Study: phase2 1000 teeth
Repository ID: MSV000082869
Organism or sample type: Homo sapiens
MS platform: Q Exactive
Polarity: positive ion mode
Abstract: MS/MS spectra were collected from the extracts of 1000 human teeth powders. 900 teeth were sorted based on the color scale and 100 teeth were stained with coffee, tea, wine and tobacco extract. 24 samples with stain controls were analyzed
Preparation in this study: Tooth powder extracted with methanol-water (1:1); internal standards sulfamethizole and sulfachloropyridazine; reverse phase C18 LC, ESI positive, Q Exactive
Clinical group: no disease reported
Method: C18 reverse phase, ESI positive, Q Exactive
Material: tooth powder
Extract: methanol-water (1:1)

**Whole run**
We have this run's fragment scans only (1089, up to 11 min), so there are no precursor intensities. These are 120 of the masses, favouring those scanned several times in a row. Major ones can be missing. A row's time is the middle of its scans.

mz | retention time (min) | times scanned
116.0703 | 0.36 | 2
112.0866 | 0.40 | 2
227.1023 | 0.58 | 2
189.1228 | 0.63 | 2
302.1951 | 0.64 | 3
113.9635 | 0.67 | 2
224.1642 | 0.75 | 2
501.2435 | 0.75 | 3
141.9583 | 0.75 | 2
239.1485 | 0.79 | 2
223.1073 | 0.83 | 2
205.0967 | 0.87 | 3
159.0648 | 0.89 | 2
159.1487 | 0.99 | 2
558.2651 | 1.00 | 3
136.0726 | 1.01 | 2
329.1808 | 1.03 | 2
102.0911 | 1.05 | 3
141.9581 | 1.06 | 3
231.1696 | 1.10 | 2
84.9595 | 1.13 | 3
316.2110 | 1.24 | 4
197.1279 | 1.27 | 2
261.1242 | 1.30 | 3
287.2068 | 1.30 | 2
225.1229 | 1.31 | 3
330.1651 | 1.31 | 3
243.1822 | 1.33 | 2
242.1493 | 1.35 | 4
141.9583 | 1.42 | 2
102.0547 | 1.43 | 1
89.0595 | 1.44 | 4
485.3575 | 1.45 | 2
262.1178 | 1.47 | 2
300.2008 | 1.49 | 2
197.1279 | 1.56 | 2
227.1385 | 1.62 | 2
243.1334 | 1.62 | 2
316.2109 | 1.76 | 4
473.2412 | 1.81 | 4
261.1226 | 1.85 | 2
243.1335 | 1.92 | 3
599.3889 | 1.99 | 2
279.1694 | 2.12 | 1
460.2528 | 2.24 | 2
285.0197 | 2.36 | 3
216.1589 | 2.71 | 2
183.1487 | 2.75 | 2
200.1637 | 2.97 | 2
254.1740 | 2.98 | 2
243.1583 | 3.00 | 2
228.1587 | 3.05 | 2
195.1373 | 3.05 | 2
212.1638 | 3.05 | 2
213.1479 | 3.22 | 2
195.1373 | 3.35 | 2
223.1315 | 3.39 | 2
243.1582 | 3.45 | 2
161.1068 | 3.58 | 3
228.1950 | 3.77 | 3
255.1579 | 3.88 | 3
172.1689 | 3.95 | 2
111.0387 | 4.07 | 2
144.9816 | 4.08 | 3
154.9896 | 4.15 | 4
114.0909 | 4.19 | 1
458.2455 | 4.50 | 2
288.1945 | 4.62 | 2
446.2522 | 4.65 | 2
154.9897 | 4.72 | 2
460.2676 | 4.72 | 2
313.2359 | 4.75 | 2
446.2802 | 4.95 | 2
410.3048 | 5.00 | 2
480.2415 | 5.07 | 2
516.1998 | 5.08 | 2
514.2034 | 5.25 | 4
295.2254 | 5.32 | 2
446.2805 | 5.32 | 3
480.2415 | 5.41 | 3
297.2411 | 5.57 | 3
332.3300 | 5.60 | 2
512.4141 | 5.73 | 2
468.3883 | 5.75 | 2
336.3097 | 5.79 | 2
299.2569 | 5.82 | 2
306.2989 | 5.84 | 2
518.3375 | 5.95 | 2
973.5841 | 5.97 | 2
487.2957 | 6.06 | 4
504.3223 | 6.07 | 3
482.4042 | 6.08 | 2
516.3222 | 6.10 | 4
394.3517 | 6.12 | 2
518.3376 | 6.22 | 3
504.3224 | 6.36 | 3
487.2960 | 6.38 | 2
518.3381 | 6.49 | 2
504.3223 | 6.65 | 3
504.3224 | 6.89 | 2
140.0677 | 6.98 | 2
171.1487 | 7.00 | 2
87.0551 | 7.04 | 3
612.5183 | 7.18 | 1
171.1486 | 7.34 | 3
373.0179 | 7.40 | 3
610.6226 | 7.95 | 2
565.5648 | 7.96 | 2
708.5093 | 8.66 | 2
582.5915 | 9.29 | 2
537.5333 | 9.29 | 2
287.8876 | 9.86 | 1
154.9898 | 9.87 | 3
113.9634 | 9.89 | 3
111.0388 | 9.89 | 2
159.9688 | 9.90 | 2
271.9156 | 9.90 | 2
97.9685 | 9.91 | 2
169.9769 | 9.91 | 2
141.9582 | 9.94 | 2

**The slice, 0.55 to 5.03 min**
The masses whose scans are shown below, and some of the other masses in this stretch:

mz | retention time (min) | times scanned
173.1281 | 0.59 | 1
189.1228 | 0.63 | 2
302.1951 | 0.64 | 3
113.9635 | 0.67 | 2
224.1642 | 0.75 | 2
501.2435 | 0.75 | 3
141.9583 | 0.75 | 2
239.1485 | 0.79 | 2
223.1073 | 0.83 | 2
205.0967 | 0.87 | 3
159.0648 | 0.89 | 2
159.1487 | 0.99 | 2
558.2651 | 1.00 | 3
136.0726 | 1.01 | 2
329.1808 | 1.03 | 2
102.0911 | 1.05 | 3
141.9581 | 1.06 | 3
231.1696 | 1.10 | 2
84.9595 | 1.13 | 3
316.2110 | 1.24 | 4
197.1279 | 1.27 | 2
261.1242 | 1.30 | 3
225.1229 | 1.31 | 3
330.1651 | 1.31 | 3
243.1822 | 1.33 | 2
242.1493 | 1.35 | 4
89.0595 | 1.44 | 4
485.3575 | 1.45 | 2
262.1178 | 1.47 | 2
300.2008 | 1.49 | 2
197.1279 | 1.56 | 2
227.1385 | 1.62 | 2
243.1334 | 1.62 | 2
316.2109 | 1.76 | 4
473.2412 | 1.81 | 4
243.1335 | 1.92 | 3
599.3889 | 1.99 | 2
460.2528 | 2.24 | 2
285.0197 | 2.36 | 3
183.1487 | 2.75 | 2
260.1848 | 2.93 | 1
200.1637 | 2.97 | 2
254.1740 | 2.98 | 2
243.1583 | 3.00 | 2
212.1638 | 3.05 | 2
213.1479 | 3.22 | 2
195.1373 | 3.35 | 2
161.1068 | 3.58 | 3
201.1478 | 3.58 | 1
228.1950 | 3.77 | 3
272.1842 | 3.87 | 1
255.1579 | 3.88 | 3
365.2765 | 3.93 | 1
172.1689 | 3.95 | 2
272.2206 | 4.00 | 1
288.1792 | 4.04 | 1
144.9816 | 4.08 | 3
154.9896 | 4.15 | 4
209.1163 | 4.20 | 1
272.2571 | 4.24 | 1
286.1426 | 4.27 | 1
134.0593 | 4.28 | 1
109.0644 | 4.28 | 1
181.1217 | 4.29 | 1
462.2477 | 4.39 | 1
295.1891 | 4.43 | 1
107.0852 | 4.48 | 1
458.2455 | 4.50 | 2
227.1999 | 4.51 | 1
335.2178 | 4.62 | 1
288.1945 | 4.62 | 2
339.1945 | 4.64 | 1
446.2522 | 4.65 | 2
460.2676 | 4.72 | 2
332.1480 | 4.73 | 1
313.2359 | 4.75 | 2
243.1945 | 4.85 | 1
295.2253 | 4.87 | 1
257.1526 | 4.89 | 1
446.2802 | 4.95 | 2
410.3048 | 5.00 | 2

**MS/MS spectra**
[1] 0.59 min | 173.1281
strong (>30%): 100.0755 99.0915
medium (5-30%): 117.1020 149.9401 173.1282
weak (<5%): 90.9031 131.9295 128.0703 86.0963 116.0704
Composition C8H17N2O2+; not identified further. Class: Carboxylic acids and derivatives. Possibly formed in the source.
Peak formulas, by exact mass: 99.0915 C5H11N2+; 100.0755 C5H10NO+; 117.1020 C5H13N2O+; 173.1282 precursor

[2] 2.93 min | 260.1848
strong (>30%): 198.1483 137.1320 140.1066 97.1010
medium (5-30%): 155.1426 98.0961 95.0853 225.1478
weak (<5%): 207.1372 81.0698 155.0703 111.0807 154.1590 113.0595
Composition C13H26NO4+; not identified further.
Peak formulas, by exact mass: 81.0698 C6H9+; 95.0853 C7H11+; 97.1010 C7H13+; 98.0961 C6H12N+; 137.1320 C10H17+; 140.1066 C8H14NO+; 155.1426 C10H19O+; 198.1483 C11H20NO2+; 207.1372 C13H19O2+; 225.1478 C13H21O3+

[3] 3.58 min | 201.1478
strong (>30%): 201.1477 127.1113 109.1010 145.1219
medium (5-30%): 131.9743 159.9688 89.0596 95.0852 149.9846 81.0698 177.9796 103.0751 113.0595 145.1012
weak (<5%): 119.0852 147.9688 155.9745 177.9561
Composition C11H21O3+; not identified further.
Peak formulas, by exact mass: 81.0698 C6H9+; 95.0852 C7H11+; 103.0751 C5H11O2+; 109.1010 C8H13+; 113.0595 C6H9O2+; 119.0852 C9H11+; 127.1113 C8H15O+; 145.1219 C8H17O2+; 201.1477 precursor

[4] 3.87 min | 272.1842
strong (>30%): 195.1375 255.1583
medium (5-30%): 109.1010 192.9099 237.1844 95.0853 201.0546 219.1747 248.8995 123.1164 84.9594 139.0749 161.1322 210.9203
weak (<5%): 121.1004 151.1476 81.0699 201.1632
Likely formula C14H22O4 ([M+NH4]+, ion C14H26NO4+).
Peak formulas, by exact mass: 81.0699 C6H9+; 95.0853 C7H11+; 109.1010 C8H13+; 121.1004 C9H13+; 123.1164 C9H15+; 139.0749 C8H11O2+; 151.1476 C11H19+; 161.1322 C12H17+; 195.1375 C12H19O2+; 255.1583 C14H23O4+

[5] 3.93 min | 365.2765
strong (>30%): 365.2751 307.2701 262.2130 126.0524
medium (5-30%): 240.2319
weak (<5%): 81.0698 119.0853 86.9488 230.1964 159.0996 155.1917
[M+Na]+ of C19H38N2O3: Lauramidopropyl betaine, CCCCCCCCCCCC(=O)NCCC[N+](C)(C)CC(=O)[O-], or an isomer much like it. Class: Carboxylic acids and derivatives.
Peak formulas, by exact mass: 81.0698 C6H9+; 119.0853 C9H11+; 126.0524 C4H9NNaO2+; 240.2319 C15H30NO+; 262.2130 C15H29NNaO+; 307.2701 C17H36N2NaO+; 365.2751 precursor

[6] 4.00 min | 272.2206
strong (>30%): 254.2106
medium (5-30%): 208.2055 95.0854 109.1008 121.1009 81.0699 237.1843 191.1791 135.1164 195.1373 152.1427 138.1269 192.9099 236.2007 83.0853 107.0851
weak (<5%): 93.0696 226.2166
Likely formula C15H29NO3 ([M+H]+, ion C15H30NO3+).
Chance of each structure for C15H29NO3 [M+H]+: 16% 15-amino-15-oxopentadecanoic acid, NC(=O)CCCCCCCCCCCCCC(=O)O (in silico); 84% not listed
Peak formulas, by exact mass: 81.0699 C6H9+; 83.0853 C6H11+; 93.0696 C7H9+; 95.0854 C7H11+; 107.0851 C8H11+; 109.1008 C8H13+; 121.1009 C9H13+; 135.1164 C10H15+; 138.1269 C9H16N+; 152.1427 C10H18N+; 191.1791 C14H23+; 195.1373 C12H19O2+; 208.2055 C14H26N+; 226.2166 C14H28NO+; 236.2007 C15H26NO+; 237.1843 C15H25O2+; 254.2106 C15H28NO2+

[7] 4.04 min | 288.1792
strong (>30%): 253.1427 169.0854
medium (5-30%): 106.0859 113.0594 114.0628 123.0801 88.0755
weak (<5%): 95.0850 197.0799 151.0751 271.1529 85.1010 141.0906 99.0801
Composition C14H26NO5+; not identified further.
Peak formulas, by exact mass: 95.0850 C7H11+; 113.0594 C6H9O2+; 123.0801 C8H11O+; 151.0751 C9H11O2+; 169.0854 C9H13O3+; 253.1427 C14H21O4+

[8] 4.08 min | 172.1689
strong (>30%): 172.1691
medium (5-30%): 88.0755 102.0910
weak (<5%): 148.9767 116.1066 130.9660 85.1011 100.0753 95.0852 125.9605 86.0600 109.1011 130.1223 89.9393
Likely formula C10H21NO ([M+H]+, ion C10H22NO+).
Chance of each structure for C10H21NO [M+H]+: 12% Decanamide, CCCCCCCCCC(N)=O; 7% N,N-Dimethyloctanamide, CCCCCCCC(=O)N(C)C; 81% not listed
Peak formulas, by exact mass: 85.1011 C6H13+; 88.0755 C4H10NO+; 95.0852 C7H11+; 100.0753 C5H10NO+; 102.0910 C5H12NO+; 116.1066 C6H14NO+; 172.1691 precursor

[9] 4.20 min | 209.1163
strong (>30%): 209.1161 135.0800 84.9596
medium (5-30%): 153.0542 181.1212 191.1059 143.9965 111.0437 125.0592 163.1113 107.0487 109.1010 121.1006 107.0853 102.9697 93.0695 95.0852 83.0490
Composition C12H17O3+; not identified further.
Peak formulas, by exact mass: 83.0490 C5H7O+; 93.0695 C7H9+; 95.0852 C7H11+; 107.0487 C7H7O+; 107.0853 C8H11+; 109.1010 C8H13+; 111.0437 C6H7O2+; 121.1006 C9H13+; 125.0592 C7H9O2+; 135.0800 C9H11O+; 153.0542 C8H9O3+; 163.1113 C11H15O+; 181.1212 C11H17O2+; 191.1059 C12H15O2+; 209.1161 precursor

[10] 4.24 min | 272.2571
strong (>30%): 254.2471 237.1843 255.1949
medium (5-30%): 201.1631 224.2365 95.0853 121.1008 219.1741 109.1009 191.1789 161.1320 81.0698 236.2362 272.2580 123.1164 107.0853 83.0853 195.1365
Likely formula C16H33NO2 ([M+H]+, ion C16H34NO2+).
Peak formulas, by exact mass: 81.0698 C6H9+; 83.0853 C6H11+; 95.0853 C7H11+; 107.0853 C8H11+; 109.1009 C8H13+; 121.1008 C9H13+; 123.1164 C9H15+; 191.1789 C14H23+; 224.2365 C15H30N+; 236.2362 C16H30N+; 254.2471 C16H32NO+; 272.2580 precursor

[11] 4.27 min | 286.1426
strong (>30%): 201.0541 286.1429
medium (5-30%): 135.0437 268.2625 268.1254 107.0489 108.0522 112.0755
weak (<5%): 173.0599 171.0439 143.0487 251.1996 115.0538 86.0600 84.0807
Piperine, C17H19NO3, [M+H]+, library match (level 2). SMILES O=C(C=CC=Cc1ccc2c(c1)OCO2)N1CCCCC1. Compound class: Alkaloids and derivatives.
Peak formulas, by exact mass: 84.0807 C5H10N+ tetrahydropyridinium (piperidine type); 112.0755 C6H10NO+ (piece *C(=O)N1CCCCC1); 115.0538 C9H7+; 135.0437 C8H7O2+; 143.0487 C10H7O+; 171.0439 C11H7O2+; 173.0599 C11H9O2+ (piece *C=CC=Cc1ccc2c(c1)OCO2); 201.0541 C12H9O3+ (piece *C(=O)C=CC=Cc1ccc2c(c1)OCO2); 286.1429 precursor

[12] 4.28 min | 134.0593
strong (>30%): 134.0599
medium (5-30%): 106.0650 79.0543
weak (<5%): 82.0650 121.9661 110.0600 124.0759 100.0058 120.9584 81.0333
Composition C8H8NO+; not identified further.
Peak formulas, by exact mass: 79.0543 C6H7+; 106.0650 C7H8N+; 134.0599 precursor

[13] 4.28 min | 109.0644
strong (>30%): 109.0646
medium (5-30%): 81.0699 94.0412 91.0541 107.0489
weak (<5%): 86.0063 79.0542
Composition C7H9O+; not identified further. Class: Phenols.
Peak formulas, by exact mass: 79.0542 C6H7+; 81.0699 C6H9+; 91.0541 C7H7+; 94.0412 C6H6O+•; 109.0646 precursor

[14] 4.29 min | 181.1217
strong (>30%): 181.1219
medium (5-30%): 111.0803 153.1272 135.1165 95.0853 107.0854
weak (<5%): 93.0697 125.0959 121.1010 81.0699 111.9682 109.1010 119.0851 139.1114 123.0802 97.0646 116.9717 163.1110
Composition C11H17O2+; not identified further.
Peak formulas, by exact mass: 81.0699 C6H9+; 93.0697 C7H9+; 95.0853 C7H11+; 97.0646 C6H9O+; 107.0854 C8H11+; 109.1010 C8H13+; 111.0803 C7H11O+; 119.0851 C9H11+; 121.1010 C9H13+; 123.0802 C8H11O+; 125.0959 C8H13O+; 135.1165 C10H15+; 139.1114 C9H15O+; 153.1272 C10H17O+; 163.1110 C11H15O+; 181.1219 precursor

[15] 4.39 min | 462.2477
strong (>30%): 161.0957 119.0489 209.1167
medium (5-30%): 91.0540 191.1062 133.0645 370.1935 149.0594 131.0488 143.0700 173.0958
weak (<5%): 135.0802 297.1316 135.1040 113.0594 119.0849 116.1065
Likely formula C25H32O7 ([M+NH4]+, ion C25H36NO7+).
Peak formulas, by exact mass: 91.0540 C7H7+; 119.0489 C8H7O+; 131.0488 C9H7O+; 133.0645 C9H9O+; 143.0700 C7H11O3+; 149.0594 C9H9O2+; 161.0957 C11H13O+; 173.0958 C12H13O+; 191.1062 C12H15O2+; 209.1167 C12H17O3+

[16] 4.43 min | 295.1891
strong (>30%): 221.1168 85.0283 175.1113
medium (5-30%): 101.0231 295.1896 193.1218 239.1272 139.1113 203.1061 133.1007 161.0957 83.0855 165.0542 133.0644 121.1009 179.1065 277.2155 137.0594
Likely formula C17H26O4 ([M+H]+, ion C17H27O4+).
Peak formulas, by exact mass: 83.0855 C6H11+; 85.0283 C4H5O2+; 101.0231 C4H5O3+; 121.1009 C9H13+; 133.0644 C9H9O+; 133.1007 C10H13+; 137.0594 C8H9O2+; 139.1113 C9H15O+; 161.0957 C11H13O+; 165.0542 C9H9O3+; 175.1113 C12H15O+; 179.1065 C11H15O2+; 193.1218 C12H17O2+; 221.1168 C13H17O3+; 239.1272 C13H19O4+; 295.1896 precursor

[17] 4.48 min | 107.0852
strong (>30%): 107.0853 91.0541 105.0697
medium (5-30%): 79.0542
Composition C8H11+; not identified further.
Peak formulas, by exact mass: 79.0542 C6H7+; 91.0541 C7H7+; 107.0853 precursor

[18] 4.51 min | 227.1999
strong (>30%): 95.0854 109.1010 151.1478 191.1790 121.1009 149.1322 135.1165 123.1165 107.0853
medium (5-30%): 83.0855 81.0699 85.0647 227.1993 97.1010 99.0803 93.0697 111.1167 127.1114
Composition C14H27O2+; not identified further.
Peak formulas, by exact mass: 81.0699 C6H9+; 83.0855 C6H11+; 85.0647 C5H9O+; 93.0697 C7H9+; 95.0854 C7H11+; 97.1010 C7H13+; 99.0803 C6H11O+; 107.0853 C8H11+; 109.1010 C8H13+; 111.1167 C8H15+; 121.1009 C9H13+; 123.1165 C9H15+; 127.1114 C8H15O+; 149.1322 C11H17+; 151.1478 C11H19+; 191.1790 C14H23+; 227.1993 precursor

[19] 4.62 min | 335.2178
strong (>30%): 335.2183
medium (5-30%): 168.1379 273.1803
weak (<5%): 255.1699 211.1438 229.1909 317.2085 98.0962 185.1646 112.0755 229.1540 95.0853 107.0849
Likely formula C15H30N2O6 ([M+H]+, ion C15H31N2O6+). Class: Carboxylic acids and derivatives.
Chance of each structure for C15H30N2O6 [M+H]+: 19% CC(CCNC(=O)OCCO)CC(C)(C)CNC(=O)OCCO; 11% CC(CNC(=O)OCCO)CC(C)(C)CCNC(=O)OCCO; 4% O=C(NCCCCCCCCCNC(=O)OCCO)OCCO (in silico); 66% not listed
Peak formulas, by exact mass: 95.0853 C7H11+; 98.0962 C6H12N+; 107.0849 C8H11+; 112.0755 C6H10NO+; 168.1379 C10H18NO+; 185.1646 C10H21N2O+; 229.1540 C11H21N2O3+; 229.1909 C12H25N2O2+; 255.1699 C13H23N2O3+; 273.1803 C13H25N2O4+; 335.2183 precursor

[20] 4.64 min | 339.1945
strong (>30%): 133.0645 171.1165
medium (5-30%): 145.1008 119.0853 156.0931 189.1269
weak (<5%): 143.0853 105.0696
Composition C22H27O3+; not identified further. Class: Benzene and substituted derivatives.
Peak formulas, by exact mass: 119.0853 C9H11+; 133.0645 C9H9O+; 145.1008 C11H13+; 156.0931 C12H12+•; 171.1165 C13H15+; 189.1269 C13H17O+

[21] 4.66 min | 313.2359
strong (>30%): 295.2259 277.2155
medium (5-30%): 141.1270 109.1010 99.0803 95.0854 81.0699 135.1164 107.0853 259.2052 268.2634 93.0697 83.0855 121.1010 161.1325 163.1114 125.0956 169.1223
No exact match. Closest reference: FA 18:2;O3 ([M+H-H2O]+ 311.2217), shifted by +2.0157 (+H2). (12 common, 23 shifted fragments) That gives C18H33O4+. The link is tentative.
Peak formulas, by exact mass: 81.0699 C6H9+; 83.0855 C6H11+; 93.0697 C7H9+; 95.0854 C7H11+; 99.0803 C6H11O+; 107.0853 C8H11+; 109.1010 C8H13+; 121.1010 C9H13+; 125.0956 C8H13O+; 135.1164 C10H15+; 161.1325 C12H17+; 163.1114 C11H15O+; 259.2052 C18H27O+; 277.2155 C18H29O2+; 295.2259 C18H31O3+

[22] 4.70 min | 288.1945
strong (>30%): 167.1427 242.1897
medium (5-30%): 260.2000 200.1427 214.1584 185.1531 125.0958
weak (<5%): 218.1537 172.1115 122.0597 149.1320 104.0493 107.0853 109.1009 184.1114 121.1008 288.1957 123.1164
Composition C18H26NO2+; not identified further.
Peak formulas, by exact mass: 122.0597 C7H8NO+; 125.0958 C8H13O+; 149.1320 C11H17+; 167.1427 C11H19O+; 172.1115 C12H14N+; 185.1531 C11H21O2+; 200.1427 C14H18N+; 214.1584 C15H20N+; 218.1537 C14H20NO+; 242.1897 C17H24N+; 260.2000 C17H26NO+; 288.1957 precursor

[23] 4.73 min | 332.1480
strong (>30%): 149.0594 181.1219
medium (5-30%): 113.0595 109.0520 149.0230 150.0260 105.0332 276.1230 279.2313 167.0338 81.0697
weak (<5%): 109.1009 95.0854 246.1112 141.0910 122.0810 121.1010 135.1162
Composition C18H22NO5+; not identified further.
Peak formulas, by exact mass: 81.0697 C6H9+; 95.0854 C7H11+; 105.0332 C7H5O+; 109.1009 C8H13+; 113.0595 C6H9O2+; 149.0230 C8H5O3+; 149.0594 C9H9O2+; 167.0338 C8H7O4+; 181.1219 C11H17O2+; 246.1112 C14H16NO3+; 276.1230 C15H18NO4+

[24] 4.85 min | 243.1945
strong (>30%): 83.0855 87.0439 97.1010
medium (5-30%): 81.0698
Composition C14H27O3+; not identified further.
Peak formulas, by exact mass: 81.0698 C6H9+; 83.0855 C6H11+; 87.0439 C4H7O2+; 97.1010 C7H13+

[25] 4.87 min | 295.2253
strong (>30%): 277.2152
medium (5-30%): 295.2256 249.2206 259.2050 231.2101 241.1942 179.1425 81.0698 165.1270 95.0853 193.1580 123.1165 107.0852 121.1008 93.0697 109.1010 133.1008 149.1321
Composition C18H31O3+; not identified further.
Peak formulas, by exact mass: 81.0698 C6H9+; 93.0697 C7H9+; 95.0853 C7H11+; 107.0852 C8H11+; 109.1010 C8H13+; 121.1008 C9H13+; 123.1165 C9H15+; 133.1008 C10H13+; 149.1321 C11H17+; 165.1270 C11H17O+; 179.1425 C12H19O+; 193.1580 C13H21O+; 231.2101 C17H27+; 241.1942 C18H25+; 249.2206 C17H29O+; 259.2050 C18H27O+; 277.2152 C18H29O2+; 295.2256 precursor

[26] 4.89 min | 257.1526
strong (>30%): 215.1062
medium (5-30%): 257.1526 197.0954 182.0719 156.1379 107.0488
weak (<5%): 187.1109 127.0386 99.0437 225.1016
Composition C17H21O2+; not identified further. Class: Prenol lipids.
Peak formulas, by exact mass: 107.0488 C7H7O+; 197.0954 C14H13O+; 215.1062 C14H15O2+; 257.1526 precursor

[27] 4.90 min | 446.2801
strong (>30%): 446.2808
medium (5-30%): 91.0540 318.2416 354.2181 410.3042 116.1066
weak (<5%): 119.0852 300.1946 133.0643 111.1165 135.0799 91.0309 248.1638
Composition C27H41ClNO2+; not identified further. Class: Benzene and substituted derivatives.
Peak formulas, by exact mass: 91.0540 C7H7+; 116.1066 C6H14NO+; 119.0852 C9H11+; 133.0643 C9H9O+; 300.1946 C19H26NO2+; 318.2416 C20H32NO2+; 354.2181 C20H33ClNO2+; 410.3042 C27H40NO2+; 446.2808 precursor

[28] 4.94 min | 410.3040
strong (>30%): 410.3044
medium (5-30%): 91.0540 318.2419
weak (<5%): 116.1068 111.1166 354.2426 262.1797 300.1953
Composition C27H40NO2+; not identified further.
Peak formulas, by exact mass: 91.0540 C7H7+; 111.1166 C8H15+; 116.1068 C6H14NO+; 262.1797 C16H24NO2+; 300.1953 C19H26NO2+; 318.2419 C20H32NO2+; 354.2426 C23H32NO2+; 410.3044 precursor

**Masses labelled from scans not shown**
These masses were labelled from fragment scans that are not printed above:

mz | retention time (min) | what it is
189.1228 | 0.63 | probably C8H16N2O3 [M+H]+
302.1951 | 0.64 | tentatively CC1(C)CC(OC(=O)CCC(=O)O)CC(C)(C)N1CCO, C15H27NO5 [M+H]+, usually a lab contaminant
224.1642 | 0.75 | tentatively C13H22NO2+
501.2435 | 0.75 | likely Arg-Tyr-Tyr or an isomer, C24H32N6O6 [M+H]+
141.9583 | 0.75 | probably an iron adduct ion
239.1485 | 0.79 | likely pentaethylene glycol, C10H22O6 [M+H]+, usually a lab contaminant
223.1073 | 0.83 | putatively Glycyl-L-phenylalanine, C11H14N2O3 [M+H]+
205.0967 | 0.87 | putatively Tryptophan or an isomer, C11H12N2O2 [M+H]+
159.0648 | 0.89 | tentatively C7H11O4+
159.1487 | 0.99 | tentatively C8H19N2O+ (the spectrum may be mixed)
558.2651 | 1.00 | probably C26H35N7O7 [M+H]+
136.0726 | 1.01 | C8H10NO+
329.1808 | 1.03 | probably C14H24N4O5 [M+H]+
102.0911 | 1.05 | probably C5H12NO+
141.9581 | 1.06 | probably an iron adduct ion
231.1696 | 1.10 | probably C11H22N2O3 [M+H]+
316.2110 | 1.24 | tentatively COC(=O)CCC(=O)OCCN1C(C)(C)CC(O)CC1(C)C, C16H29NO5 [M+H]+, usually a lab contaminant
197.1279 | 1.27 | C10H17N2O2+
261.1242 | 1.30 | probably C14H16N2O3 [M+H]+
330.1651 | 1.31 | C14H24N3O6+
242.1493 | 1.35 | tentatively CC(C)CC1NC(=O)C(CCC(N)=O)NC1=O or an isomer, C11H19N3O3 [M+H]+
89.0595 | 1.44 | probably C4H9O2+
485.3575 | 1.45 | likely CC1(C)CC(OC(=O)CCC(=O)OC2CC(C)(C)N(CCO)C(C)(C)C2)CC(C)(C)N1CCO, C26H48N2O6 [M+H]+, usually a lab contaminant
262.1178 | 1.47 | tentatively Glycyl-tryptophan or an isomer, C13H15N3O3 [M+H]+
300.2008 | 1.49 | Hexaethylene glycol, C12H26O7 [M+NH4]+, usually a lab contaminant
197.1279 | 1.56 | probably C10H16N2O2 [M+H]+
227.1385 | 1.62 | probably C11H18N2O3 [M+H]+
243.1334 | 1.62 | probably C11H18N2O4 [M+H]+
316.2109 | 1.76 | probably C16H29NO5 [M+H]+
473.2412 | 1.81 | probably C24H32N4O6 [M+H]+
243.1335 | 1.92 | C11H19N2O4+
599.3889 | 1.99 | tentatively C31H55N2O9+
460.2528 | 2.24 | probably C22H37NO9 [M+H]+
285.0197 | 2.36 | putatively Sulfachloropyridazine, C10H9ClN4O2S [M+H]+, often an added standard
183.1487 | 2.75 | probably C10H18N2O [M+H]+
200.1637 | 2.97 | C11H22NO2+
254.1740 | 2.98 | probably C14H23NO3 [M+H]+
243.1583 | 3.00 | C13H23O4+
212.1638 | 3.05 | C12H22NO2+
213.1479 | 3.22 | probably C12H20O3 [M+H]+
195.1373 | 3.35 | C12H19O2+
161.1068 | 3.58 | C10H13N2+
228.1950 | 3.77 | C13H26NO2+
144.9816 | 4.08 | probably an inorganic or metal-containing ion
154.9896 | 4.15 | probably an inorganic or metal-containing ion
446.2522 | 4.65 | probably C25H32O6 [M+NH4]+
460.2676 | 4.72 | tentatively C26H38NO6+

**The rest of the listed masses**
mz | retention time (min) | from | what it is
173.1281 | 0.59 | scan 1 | C8H17N2O2+
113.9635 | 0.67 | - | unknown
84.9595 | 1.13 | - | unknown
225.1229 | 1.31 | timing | probably [M+H-NH3]+ of the molecule that gives 242.1493 (tentatively CC(C)CC1NC(=O)C(CCC(N)=O)NC1=O or an isomer)
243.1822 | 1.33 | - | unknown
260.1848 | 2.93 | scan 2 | C13H26NO4+
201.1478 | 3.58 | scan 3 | C11H21O3+
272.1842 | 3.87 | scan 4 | probably C14H22O4 [M+NH4]+
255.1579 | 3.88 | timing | probably [M+H]+ of the molecule that gives 272.1842 (C14H22O4)
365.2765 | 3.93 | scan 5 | Lauramidopropyl betaine or an isomer, C19H38N2O3 [M+Na]+, usually a lab contaminant
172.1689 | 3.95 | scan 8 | probably C10H21NO [M+H]+
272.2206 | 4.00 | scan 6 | probably C15H29NO3 [M+H]+
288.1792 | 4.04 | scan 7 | C14H26NO5+
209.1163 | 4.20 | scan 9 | C12H17O3+
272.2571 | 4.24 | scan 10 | probably C16H33NO2 [M+H]+
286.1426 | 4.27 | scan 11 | putatively Piperine, C17H19NO3 [M+H]+
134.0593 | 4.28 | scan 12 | C8H8NO+
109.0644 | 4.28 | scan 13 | C7H9O+
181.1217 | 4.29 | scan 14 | C11H17O2+
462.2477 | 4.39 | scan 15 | probably C25H32O7 [M+NH4]+
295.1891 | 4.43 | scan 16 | probably C17H26O4 [M+H]+
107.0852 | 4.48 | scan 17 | C8H11+
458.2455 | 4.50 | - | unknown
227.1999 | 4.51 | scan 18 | C14H27O2+
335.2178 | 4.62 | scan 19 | probably C15H30N2O6 [M+H]+
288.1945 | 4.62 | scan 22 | C18H26NO2+
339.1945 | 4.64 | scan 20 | C22H27O3+
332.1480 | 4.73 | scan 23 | C18H22NO5+
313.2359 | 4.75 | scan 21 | C18H33O4+
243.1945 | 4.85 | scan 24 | C14H27O3+
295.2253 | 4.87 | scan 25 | C18H31O3+
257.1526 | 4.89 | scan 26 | C17H21O2+
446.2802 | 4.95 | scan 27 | C27H41ClNO2+
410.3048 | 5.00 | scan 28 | C27H40NO2+

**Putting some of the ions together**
- At 1.35 min, 2 masses probably come from one molecule, tentatively CC(C)CC1NC(=O)C(CCC(N)=O)NC1=O or an isomer (C11H19N3O3): 242.1493 [M+H]+ and 225.1229 [M+H-NH3]+.
- At 3.87 min, 2 masses probably come from one molecule, C14H22O4: 272.1842 [M+NH4]+ and 255.1579 [M+H]+.